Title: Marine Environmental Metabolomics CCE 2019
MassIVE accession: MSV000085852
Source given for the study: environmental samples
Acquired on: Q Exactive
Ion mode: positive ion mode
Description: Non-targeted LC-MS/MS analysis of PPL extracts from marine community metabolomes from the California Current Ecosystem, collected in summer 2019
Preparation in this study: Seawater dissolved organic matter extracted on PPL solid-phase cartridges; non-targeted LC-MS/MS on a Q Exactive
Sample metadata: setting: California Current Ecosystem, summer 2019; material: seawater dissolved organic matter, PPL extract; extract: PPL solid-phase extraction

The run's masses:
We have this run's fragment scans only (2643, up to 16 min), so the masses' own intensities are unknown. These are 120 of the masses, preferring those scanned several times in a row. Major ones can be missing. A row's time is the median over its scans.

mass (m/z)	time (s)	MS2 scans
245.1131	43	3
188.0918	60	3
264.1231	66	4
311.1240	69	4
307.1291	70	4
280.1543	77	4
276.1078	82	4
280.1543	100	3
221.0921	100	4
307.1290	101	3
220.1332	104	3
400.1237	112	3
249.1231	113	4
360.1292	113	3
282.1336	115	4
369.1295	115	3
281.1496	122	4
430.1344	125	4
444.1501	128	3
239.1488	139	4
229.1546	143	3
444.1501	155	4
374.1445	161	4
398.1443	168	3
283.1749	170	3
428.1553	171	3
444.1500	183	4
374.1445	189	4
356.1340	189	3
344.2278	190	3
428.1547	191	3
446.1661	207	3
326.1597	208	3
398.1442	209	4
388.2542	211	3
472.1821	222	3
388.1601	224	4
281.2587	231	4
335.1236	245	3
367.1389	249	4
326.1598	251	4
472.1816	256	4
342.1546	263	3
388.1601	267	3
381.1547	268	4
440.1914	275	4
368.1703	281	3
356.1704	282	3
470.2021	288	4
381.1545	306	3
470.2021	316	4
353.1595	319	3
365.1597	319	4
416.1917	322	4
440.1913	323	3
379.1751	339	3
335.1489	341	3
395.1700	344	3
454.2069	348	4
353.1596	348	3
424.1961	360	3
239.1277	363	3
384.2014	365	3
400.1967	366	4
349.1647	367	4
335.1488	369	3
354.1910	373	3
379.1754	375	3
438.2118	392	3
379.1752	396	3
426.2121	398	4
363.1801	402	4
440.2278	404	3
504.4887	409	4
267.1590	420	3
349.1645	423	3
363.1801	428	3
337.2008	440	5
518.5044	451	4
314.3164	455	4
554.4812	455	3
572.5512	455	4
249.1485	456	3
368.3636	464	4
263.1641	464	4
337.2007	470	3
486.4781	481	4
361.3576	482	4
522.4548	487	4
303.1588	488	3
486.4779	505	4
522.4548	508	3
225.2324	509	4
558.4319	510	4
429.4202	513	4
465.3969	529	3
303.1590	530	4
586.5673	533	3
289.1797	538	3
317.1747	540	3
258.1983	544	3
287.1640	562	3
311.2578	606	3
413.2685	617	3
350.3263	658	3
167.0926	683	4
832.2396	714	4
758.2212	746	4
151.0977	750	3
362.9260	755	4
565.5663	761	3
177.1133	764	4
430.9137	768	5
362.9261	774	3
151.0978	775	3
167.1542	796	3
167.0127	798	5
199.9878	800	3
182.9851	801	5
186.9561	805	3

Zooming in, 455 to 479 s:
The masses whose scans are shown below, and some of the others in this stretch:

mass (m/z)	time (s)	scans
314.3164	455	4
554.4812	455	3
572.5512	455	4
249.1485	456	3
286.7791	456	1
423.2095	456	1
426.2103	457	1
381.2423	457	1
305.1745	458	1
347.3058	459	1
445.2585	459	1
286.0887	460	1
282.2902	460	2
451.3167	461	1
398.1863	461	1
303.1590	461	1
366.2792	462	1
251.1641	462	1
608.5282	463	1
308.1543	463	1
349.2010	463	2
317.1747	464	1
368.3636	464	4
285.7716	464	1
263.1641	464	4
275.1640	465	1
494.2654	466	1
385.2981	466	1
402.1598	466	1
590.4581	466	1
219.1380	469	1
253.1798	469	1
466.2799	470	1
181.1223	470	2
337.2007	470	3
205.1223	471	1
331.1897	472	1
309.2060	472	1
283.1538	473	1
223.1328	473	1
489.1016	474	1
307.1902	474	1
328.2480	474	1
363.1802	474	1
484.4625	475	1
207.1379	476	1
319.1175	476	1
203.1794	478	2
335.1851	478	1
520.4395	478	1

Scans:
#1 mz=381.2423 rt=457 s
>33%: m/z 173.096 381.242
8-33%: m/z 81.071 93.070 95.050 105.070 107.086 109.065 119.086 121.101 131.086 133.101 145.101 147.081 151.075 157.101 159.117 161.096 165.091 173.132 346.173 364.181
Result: Low-mass fragments fit 161.096 C11H13O+, 159.117 C12H15+, 147.081 C10H11O+, 131.086 C10H11+, 119.086 C9H11+, 109.065 C7H9O+, 107.086 C8H11+, 105.070 C8H9+, 95.050 C6H7O+, 93.070 C7H9+, 81.071 C6H9+. No formula scored well. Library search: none.

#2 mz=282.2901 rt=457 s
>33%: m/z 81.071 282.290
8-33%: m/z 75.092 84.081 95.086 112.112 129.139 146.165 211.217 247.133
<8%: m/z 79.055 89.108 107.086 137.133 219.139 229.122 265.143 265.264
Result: Likely formula C17H35N3 ([M+H]+, ion C17H36N3+). Confidence 0.97.
Candidates for C17H35N3 [M+H]+, with the chance of each:
  CC(C)=CCCC(C)=CCNCCCNCCCCN (in silico), p=8%
  CC(C)=CCCC(C)=CCNCCCCNCCCN (in silico), p=6%
  none of these, p=86%
Assigned peaks:
  m/z 75.092 C3H11N2+
  m/z 79.055 C6H7+
  m/z 81.071 C6H9+
  m/z 84.081 C5H10N+
  m/z 89.108 C4H13N2+
  m/z 95.086 C7H11+
  m/z 107.086 C8H11+
  m/z 112.112 C7H14N+
  m/z 129.139 C7H17N2+
  m/z 137.133 C10H17+
  m/z 146.165 C7H20N3+
  m/z 211.217 C13H27N2+ (loss of C4H9N)
  m/z 265.264 C17H33N2+ (loss of NH3)
  m/z 282.290 C17H36N3+ (precursor)

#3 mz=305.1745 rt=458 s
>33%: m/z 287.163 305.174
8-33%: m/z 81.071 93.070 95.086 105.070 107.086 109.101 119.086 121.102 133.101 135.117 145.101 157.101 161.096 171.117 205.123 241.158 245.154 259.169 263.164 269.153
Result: Losses from the precursor: C2H2O to 263.164, CH2O2 to 259.169, C2H4O2 to 245.154, CH2O2 + H2O to 241.158. Low-mass fragments fit 171.117 C13H15+, 161.096 C11H13O+, 157.101 C12H13+, 135.117 C10H15+, 119.086 C9H11+, 109.101 C8H13+, 107.086 C8H11+, 105.070 C8H9+, 95.086 C7H11+, 93.070 C7H9+, 81.071 C6H9+. No formula scored well. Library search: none.

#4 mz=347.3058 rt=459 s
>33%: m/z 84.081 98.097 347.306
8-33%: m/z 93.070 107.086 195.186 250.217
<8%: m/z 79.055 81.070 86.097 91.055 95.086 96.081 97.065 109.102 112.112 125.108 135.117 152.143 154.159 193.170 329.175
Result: Formula candidates: C22H39N2O+ 0.69. The first would be C22H38N2O as [M+H]+. Assuming C22H39N2O+: fragment formulas: 250.217 C16H28NO+, 195.186 C12H23N2+, 193.170 C12H21N2+, 154.159 C10H20N+, 152.143 C10H18N+, 135.117 C10H15+, 125.108 C7H13N2+, 112.112 C7H14N+, 109.102 C8H13+, 107.086 C8H11+, 98.097 C6H12N+, 97.065 C6H9O+, 96.081 C6H10N+, 95.086 C7H11+, 93.070 C7H9+, 91.055 C7H7+, 86.097 C5H12N+, 84.081 C5H10N+, 81.070 C6H9+, 79.055 C6H7+. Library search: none.

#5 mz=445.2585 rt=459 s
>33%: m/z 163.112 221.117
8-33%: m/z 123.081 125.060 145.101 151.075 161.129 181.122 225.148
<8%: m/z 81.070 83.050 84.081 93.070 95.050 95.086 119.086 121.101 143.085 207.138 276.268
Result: Tentative composition C26H37O6+. Confidence 0.82.
Assigned peaks:
  m/z 81.070 C6H9+
  m/z 83.050 C5H7O+
  m/z 93.070 C7H9+
  m/z 95.050 C6H7O+
  m/z 95.086 C7H11+
  m/z 119.086 C9H11+
  m/z 123.081 C8H11O+
  m/z 125.060 C7H9O2+
  m/z 143.085 C11H11+
  m/z 151.075 C9H11O2+
  m/z 163.112 C11H15O+
  m/z 181.122 C11H17O2+
  m/z 207.138 C13H19O2+
  m/z 221.117 C13H17O3+
  m/z 225.148 C13H21O3+

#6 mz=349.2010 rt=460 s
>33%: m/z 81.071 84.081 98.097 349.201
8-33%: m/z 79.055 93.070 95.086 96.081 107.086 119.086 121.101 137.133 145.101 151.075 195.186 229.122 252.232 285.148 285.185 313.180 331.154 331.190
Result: Losses from the precursor: 2 H2O to 313.180. Low-mass fragments fit 137.133 C10H17+, 119.086 C9H11+, 107.086 C8H11+, 98.097 C6H12N+, 96.081 C6H10N+, 95.086 C7H11+, 93.070 C7H9+, 84.081 C5H10N+, 81.071 C6H9+, 79.055 C6H7+. Possible markers: 84.081 (lysine or pipecolate immonium). No formula scored well. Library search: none.

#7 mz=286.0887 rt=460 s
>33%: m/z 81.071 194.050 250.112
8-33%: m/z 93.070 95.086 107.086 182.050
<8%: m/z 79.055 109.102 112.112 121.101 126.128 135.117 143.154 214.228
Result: Tentative composition C11H17ClN5S+. This scan alone may not settle the call. Confidence 0.84.
Assigned peaks:
  m/z 79.055 C6H7+
  m/z 81.071 C6H9+
  m/z 93.070 C7H9+
  m/z 95.086 C7H11+
  m/z 107.086 C8H11+
  m/z 109.102 C8H13+
  m/z 112.112 C7H14N+
  m/z 126.128 C8H16N+
  m/z 182.050 C6H8N5S+
  m/z 194.050 C7H8N5S+ (loss of C4H9Cl)
  m/z 250.112 C11H16N5S+ (loss of HCl)

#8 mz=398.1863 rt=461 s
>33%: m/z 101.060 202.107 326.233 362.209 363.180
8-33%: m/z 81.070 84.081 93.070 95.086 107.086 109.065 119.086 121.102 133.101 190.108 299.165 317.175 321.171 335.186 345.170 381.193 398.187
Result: Low-mass fragments fit 119.086 C9H11+, 109.065 C7H9O+, 107.086 C8H11+, 101.060 C5H9O2+, 95.086 C7H11+, 93.070 C7H9+, 84.081 C5H10N+, 81.070 C6H9+. No formula scored well. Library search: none.

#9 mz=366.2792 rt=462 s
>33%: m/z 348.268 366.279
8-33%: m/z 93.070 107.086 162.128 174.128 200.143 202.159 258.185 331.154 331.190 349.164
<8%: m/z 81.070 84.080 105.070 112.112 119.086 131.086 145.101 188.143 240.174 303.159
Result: Tentative composition C25H36NO+. Confidence 0.82.
Assigned peaks:
  m/z 81.070 C6H9+
  m/z 84.080 C5H10N+
  m/z 93.070 C7H9+
  m/z 105.070 C8H9+
  m/z 107.086 C8H11+
  m/z 112.112 C7H14N+
  m/z 119.086 C9H11+
  m/z 131.086 C10H11+
  m/z 162.128 C11H16N+
  m/z 174.128 C12H16N+
  m/z 188.143 C13H18N+
  m/z 200.143 C14H18N+
  m/z 202.159 C14H20N+
  m/z 240.174 C17H22N+
  m/z 258.185 C17H24NO+
  m/z 366.279 C25H36NO+ (precursor)

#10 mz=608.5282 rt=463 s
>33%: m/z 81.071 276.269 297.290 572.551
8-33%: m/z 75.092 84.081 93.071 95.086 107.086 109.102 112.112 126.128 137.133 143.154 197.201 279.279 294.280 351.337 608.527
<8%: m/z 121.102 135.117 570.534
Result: Low-mass fragments fit 143.154 C8H19N2+, 137.133 C10H17+, 135.117 C10H15+, 126.128 C8H16N+, 112.112 C7H14N+, 109.102 C8H13+, 107.086 C8H11+, 95.086 C7H11+, 93.071 C7H9+, 84.081 C5H10N+, 81.071 C6H9+, 75.092 C3H11N2+. Possible markers: 84.081 (lysine or pipecolate immonium). No formula scored well. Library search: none.

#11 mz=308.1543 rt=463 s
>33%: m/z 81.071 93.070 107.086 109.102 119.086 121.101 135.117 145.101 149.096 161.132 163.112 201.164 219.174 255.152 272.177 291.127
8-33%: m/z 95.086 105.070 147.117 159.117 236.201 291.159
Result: Losses from the precursor: HCl to 272.177. Low-mass fragments fit 163.112 C11H15O+, 161.132 C12H17+, 159.117 C12H15+, 149.096 C10H13O+, 147.117 C11H15+, 135.117 C10H15+, 119.086 C9H11+, 109.102 C8H13+, 107.086 C8H11+, 105.070 C8H9+, 95.086 C7H11+, 93.070 C7H9+, 81.071 C6H9+. No formula scored well. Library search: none.

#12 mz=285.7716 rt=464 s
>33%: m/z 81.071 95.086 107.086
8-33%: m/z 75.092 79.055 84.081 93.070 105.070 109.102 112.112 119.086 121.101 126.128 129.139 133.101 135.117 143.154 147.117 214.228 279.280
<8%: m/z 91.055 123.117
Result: Low-mass fragments fit 84.081 C5H10N+, 81.071 C6H9+, 79.055 C6H7+, 75.092 C3H11N2+. No formula scored well. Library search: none.

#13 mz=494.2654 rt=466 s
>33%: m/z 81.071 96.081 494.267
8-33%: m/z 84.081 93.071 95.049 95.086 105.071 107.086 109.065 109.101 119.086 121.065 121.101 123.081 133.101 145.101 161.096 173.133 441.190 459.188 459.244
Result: Low-mass fragments fit 173.133 C13H17+, 123.081 C8H11O+, 121.065 C8H9O+, 119.086 C9H11+, 109.101 C8H13+, 109.065 C7H9O+, 107.086 C8H11+, 105.071 C8H9+, 96.081 C6H10N+, 95.086 C7H11+, 95.049 C6H7O+, 93.071 C7H9+, 84.081 C5H10N+, 81.071 C6H9+. No formula scored well. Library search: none.

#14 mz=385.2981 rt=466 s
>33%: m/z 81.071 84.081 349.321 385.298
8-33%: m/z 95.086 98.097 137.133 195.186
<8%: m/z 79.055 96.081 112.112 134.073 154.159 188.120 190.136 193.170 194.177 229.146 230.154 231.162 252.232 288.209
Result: Low-mass fragments fit 154.159 C10H20N+, 137.133 C10H17+, 112.112 C7H14N+, 98.097 C6H12N+, 96.081 C6H10N+, 95.086 C7H11+, 84.081 C5H10N+, 81.071 C6H9+, 79.055 C6H7+. Possible markers: 84.081 (lysine or pipecolate immonium). No formula scored well. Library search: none.

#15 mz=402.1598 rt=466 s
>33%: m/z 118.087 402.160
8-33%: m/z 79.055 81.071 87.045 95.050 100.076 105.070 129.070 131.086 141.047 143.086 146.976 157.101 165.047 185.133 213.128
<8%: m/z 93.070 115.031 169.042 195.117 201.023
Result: Low-mass fragments fit 157.101 C12H13+, 143.086 C11H11+, 131.086 C10H11+, 129.070 C10H9+, 118.087 C5H12NO2+, 105.070 C8H9+, 100.076 C5H10NO+, 95.050 C6H7O+, 93.070 C7H9+, 87.045 C4H7O2+, 81.071 C6H9+, 79.055 C6H7+. No formula scored well. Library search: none.

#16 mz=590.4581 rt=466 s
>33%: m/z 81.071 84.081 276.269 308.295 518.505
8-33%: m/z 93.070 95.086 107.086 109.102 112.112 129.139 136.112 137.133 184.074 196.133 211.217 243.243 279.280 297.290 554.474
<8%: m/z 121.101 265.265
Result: Low-mass fragments fit 137.133 C10H17+, 136.112 C9H14N+, 129.139 C7H17N2+, 112.112 C7H14N+, 109.102 C8H13+, 107.086 C8H11+, 95.086 C7H11+, 93.070 C7H9+, 84.081 C5H10N+, 81.071 C6H9+. Possible markers: 84.081 (lysine or pipecolate immonium). No formula scored well. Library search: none.

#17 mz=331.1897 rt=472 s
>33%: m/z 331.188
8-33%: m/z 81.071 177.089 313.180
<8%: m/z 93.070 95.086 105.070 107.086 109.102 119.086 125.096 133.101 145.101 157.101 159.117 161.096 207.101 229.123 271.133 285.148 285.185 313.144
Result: Losses from the precursor: H2O to 313.180, CH2O2 to 285.185, C2H6O to 285.148. Low-mass fragments fit 159.117 C12H15+, 157.101 C12H13+, 125.096 C8H13O+, 119.086 C9H11+, 109.102 C8H13+, 107.086 C8H11+, 105.070 C8H9+, 95.086 C7H11+, 93.070 C7H9+, 81.071 C6H9+. No formula scored well. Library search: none.

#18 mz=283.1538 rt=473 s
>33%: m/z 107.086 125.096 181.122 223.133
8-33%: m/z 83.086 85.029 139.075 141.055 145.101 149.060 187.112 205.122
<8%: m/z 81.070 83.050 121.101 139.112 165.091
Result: Likely formula C15H22O5 ([M+H]+, ion C15H23O5+). Confidence 0.89.
Assigned peaks:
  m/z 81.070 C6H9+
  m/z 83.050 C5H7O+
  m/z 83.086 C6H11+
  m/z 85.029 C4H5O2+
  m/z 107.086 C8H11+
  m/z 125.096 C8H13O+
  m/z 139.075 C8H11O2+
  m/z 139.112 C9H15O+
  m/z 141.055 C7H9O3+
  m/z 149.060 C9H9O2+
  m/z 165.091 C10H13O2+
  m/z 181.122 C11H17O2+
  m/z 187.112 C13H15O+
  m/z 205.122 C13H17O2+ (loss of C2H6O3)
  m/z 223.133 C13H19O3+ (loss of C2H4O2)

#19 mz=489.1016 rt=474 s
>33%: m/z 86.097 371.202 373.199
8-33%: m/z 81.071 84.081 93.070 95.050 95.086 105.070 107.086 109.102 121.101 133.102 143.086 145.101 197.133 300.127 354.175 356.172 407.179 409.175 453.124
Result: Low-mass fragments fit 143.086 C11H11+, 109.102 C8H13+, 107.086 C8H11+, 105.070 C8H9+, 95.086 C7H11+, 95.050 C6H7O+, 93.070 C7H9+, 86.097 C5H12N+, 84.081 C5H10N+, 81.071 C6H9+. Possible markers: 86.097 (leucine or isoleucine immonium), 84.081 (lysine or pipecolate immonium). No formula scored well. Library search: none.

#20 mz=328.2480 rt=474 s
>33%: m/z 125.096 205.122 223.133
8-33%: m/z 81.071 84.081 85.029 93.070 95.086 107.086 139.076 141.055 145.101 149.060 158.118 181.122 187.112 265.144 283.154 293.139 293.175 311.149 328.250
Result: Tentative composition C18H34NO4+. Confidence 0.61.
Assigned peaks:
  m/z 81.071 C6H9+
  m/z 84.081 C5H10N+
  m/z 85.029 C4H5O2+
  m/z 93.070 C7H9+
  m/z 95.086 C7H11+
  m/z 107.086 C8H11+
  m/z 125.096 C8H13O+
  m/z 139.076 C8H11O2+
  m/z 141.055 C7H9O3+
  m/z 149.060 C9H9O2+
  m/z 158.118 C8H16NO2+
  m/z 181.122 C11H17O2+
  m/z 328.250 C18H34NO4+ (precursor)

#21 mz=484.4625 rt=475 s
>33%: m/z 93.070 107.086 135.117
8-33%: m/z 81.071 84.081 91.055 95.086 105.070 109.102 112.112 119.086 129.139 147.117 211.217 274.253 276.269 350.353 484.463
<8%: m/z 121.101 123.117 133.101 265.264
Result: Likely formula C32H57N3 ([M+H]+, ion C32H58N3+). Confidence 0.77.
Assigned peaks:
  m/z 81.071 C6H9+
  m/z 84.081 C5H10N+
  m/z 91.055 C7H7+
  m/z 93.070 C7H9+
  m/z 95.086 C7H11+
  m/z 105.070 C8H9+
  m/z 107.086 C8H11+
  m/z 109.102 C8H13+
  m/z 112.112 C7H14N+
  m/z 119.086 C9H11+
  m/z 123.117 C9H15+
  m/z 129.139 C7H17N2+
  m/z 135.117 C10H15+
  m/z 147.117 C11H15+
  m/z 211.217 C13H27N2+
  m/z 274.253 C19H32N+
  m/z 276.269 C19H34N+
  m/z 484.463 C32H58N3+ (precursor)

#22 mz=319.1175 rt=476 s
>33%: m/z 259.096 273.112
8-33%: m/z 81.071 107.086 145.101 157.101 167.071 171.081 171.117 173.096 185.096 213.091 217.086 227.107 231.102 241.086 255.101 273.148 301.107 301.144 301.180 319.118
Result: Likely formula C17H18O6 ([M+H]+, ion C17H19O6+). Confidence 0.85.
Assigned peaks:
  m/z 81.071 C6H9+
  m/z 107.086 C8H11+
  m/z 157.101 C12H13+
  m/z 167.071 C9H11O3+
  m/z 171.081 C12H11O+
  m/z 171.117 C13H15+
  m/z 173.096 C12H13O+
  m/z 185.096 C13H13O+
  m/z 213.091 C14H13O2+
  m/z 217.086 C13H13O3+
  m/z 227.107 C15H15O2+ (loss of C2H4O4)
  m/z 231.102 C14H15O3+ (loss of C3H4O3)
  m/z 241.086 C15H13O3+ (loss of C2H6O3)
  m/z 255.101 C16H15O3+ (loss of CH2O2 + H2O)
  m/z 259.096 C15H15O4+ (loss of C2H4O2)
  m/z 273.112 C16H17O4+ (loss of CH2O2)
  m/z 301.107 C17H17O5+ (loss of H2O)
  m/z 319.118 C17H19O6+ (precursor)

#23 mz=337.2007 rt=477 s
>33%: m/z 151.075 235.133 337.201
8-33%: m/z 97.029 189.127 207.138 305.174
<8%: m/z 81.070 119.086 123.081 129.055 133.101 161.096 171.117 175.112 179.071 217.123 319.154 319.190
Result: Likely formula C19H28O5 ([M+H]+, ion C19H29O5+). Confidence 0.84.
Assigned peaks:
  m/z 81.070 C6H9+
  m/z 97.029 C5H5O2+
  m/z 119.086 C9H11+
  m/z 123.081 C8H11O+
  m/z 129.055 C6H9O3+
  m/z 151.075 C9H11O2+
  m/z 161.096 C11H13O+
  m/z 171.117 C13H15+
  m/z 175.112 C12H15O+
  m/z 179.071 C10H11O3+
  m/z 189.127 C13H17O+
  m/z 207.138 C13H19O2+
  m/z 217.123 C14H17O2+
  m/z 235.133 C14H19O3+
  m/z 337.201 C19H29O5+ (precursor)

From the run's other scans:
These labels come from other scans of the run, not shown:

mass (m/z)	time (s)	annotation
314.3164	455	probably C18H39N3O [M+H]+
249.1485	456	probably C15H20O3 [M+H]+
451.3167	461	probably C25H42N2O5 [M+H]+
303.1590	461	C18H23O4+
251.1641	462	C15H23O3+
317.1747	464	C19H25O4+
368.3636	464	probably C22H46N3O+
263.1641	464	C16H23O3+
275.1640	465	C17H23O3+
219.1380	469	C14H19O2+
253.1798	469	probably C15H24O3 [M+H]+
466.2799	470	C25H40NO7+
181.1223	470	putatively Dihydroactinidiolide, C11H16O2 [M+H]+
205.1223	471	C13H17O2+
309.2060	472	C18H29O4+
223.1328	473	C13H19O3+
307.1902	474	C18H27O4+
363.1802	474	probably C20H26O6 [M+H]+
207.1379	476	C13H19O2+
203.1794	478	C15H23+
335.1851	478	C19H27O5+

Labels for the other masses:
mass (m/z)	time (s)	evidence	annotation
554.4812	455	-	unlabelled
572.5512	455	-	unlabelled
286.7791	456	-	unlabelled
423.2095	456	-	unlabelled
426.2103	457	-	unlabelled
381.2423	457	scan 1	unlabelled
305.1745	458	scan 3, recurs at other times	unlabelled (perhaps background, or a peak's tail)
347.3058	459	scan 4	unlabelled
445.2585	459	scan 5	tentatively C26H37O6+
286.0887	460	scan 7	tentatively C11H17ClN5S+
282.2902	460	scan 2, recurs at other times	probably C17H35N3 [M+H]+ (perhaps background, or a peak's tail)
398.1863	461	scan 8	unlabelled
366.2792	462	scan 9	tentatively C25H36NO+
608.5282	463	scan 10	unlabelled
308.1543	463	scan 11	unlabelled
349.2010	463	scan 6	unlabelled
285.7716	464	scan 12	unlabelled
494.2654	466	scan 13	unlabelled
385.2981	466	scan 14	unlabelled
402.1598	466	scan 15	unlabelled
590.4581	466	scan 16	unlabelled
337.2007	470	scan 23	probably C19H28O5 [M+H]+
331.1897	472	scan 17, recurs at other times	unlabelled (perhaps background, or a peak's tail)
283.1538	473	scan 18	probably C15H22O5 [M+H]+
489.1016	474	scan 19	unlabelled
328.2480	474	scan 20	tentatively C18H34NO4+
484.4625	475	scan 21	probably C32H57N3 [M+H]+
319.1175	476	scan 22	probably C17H18O6 [M+H]+
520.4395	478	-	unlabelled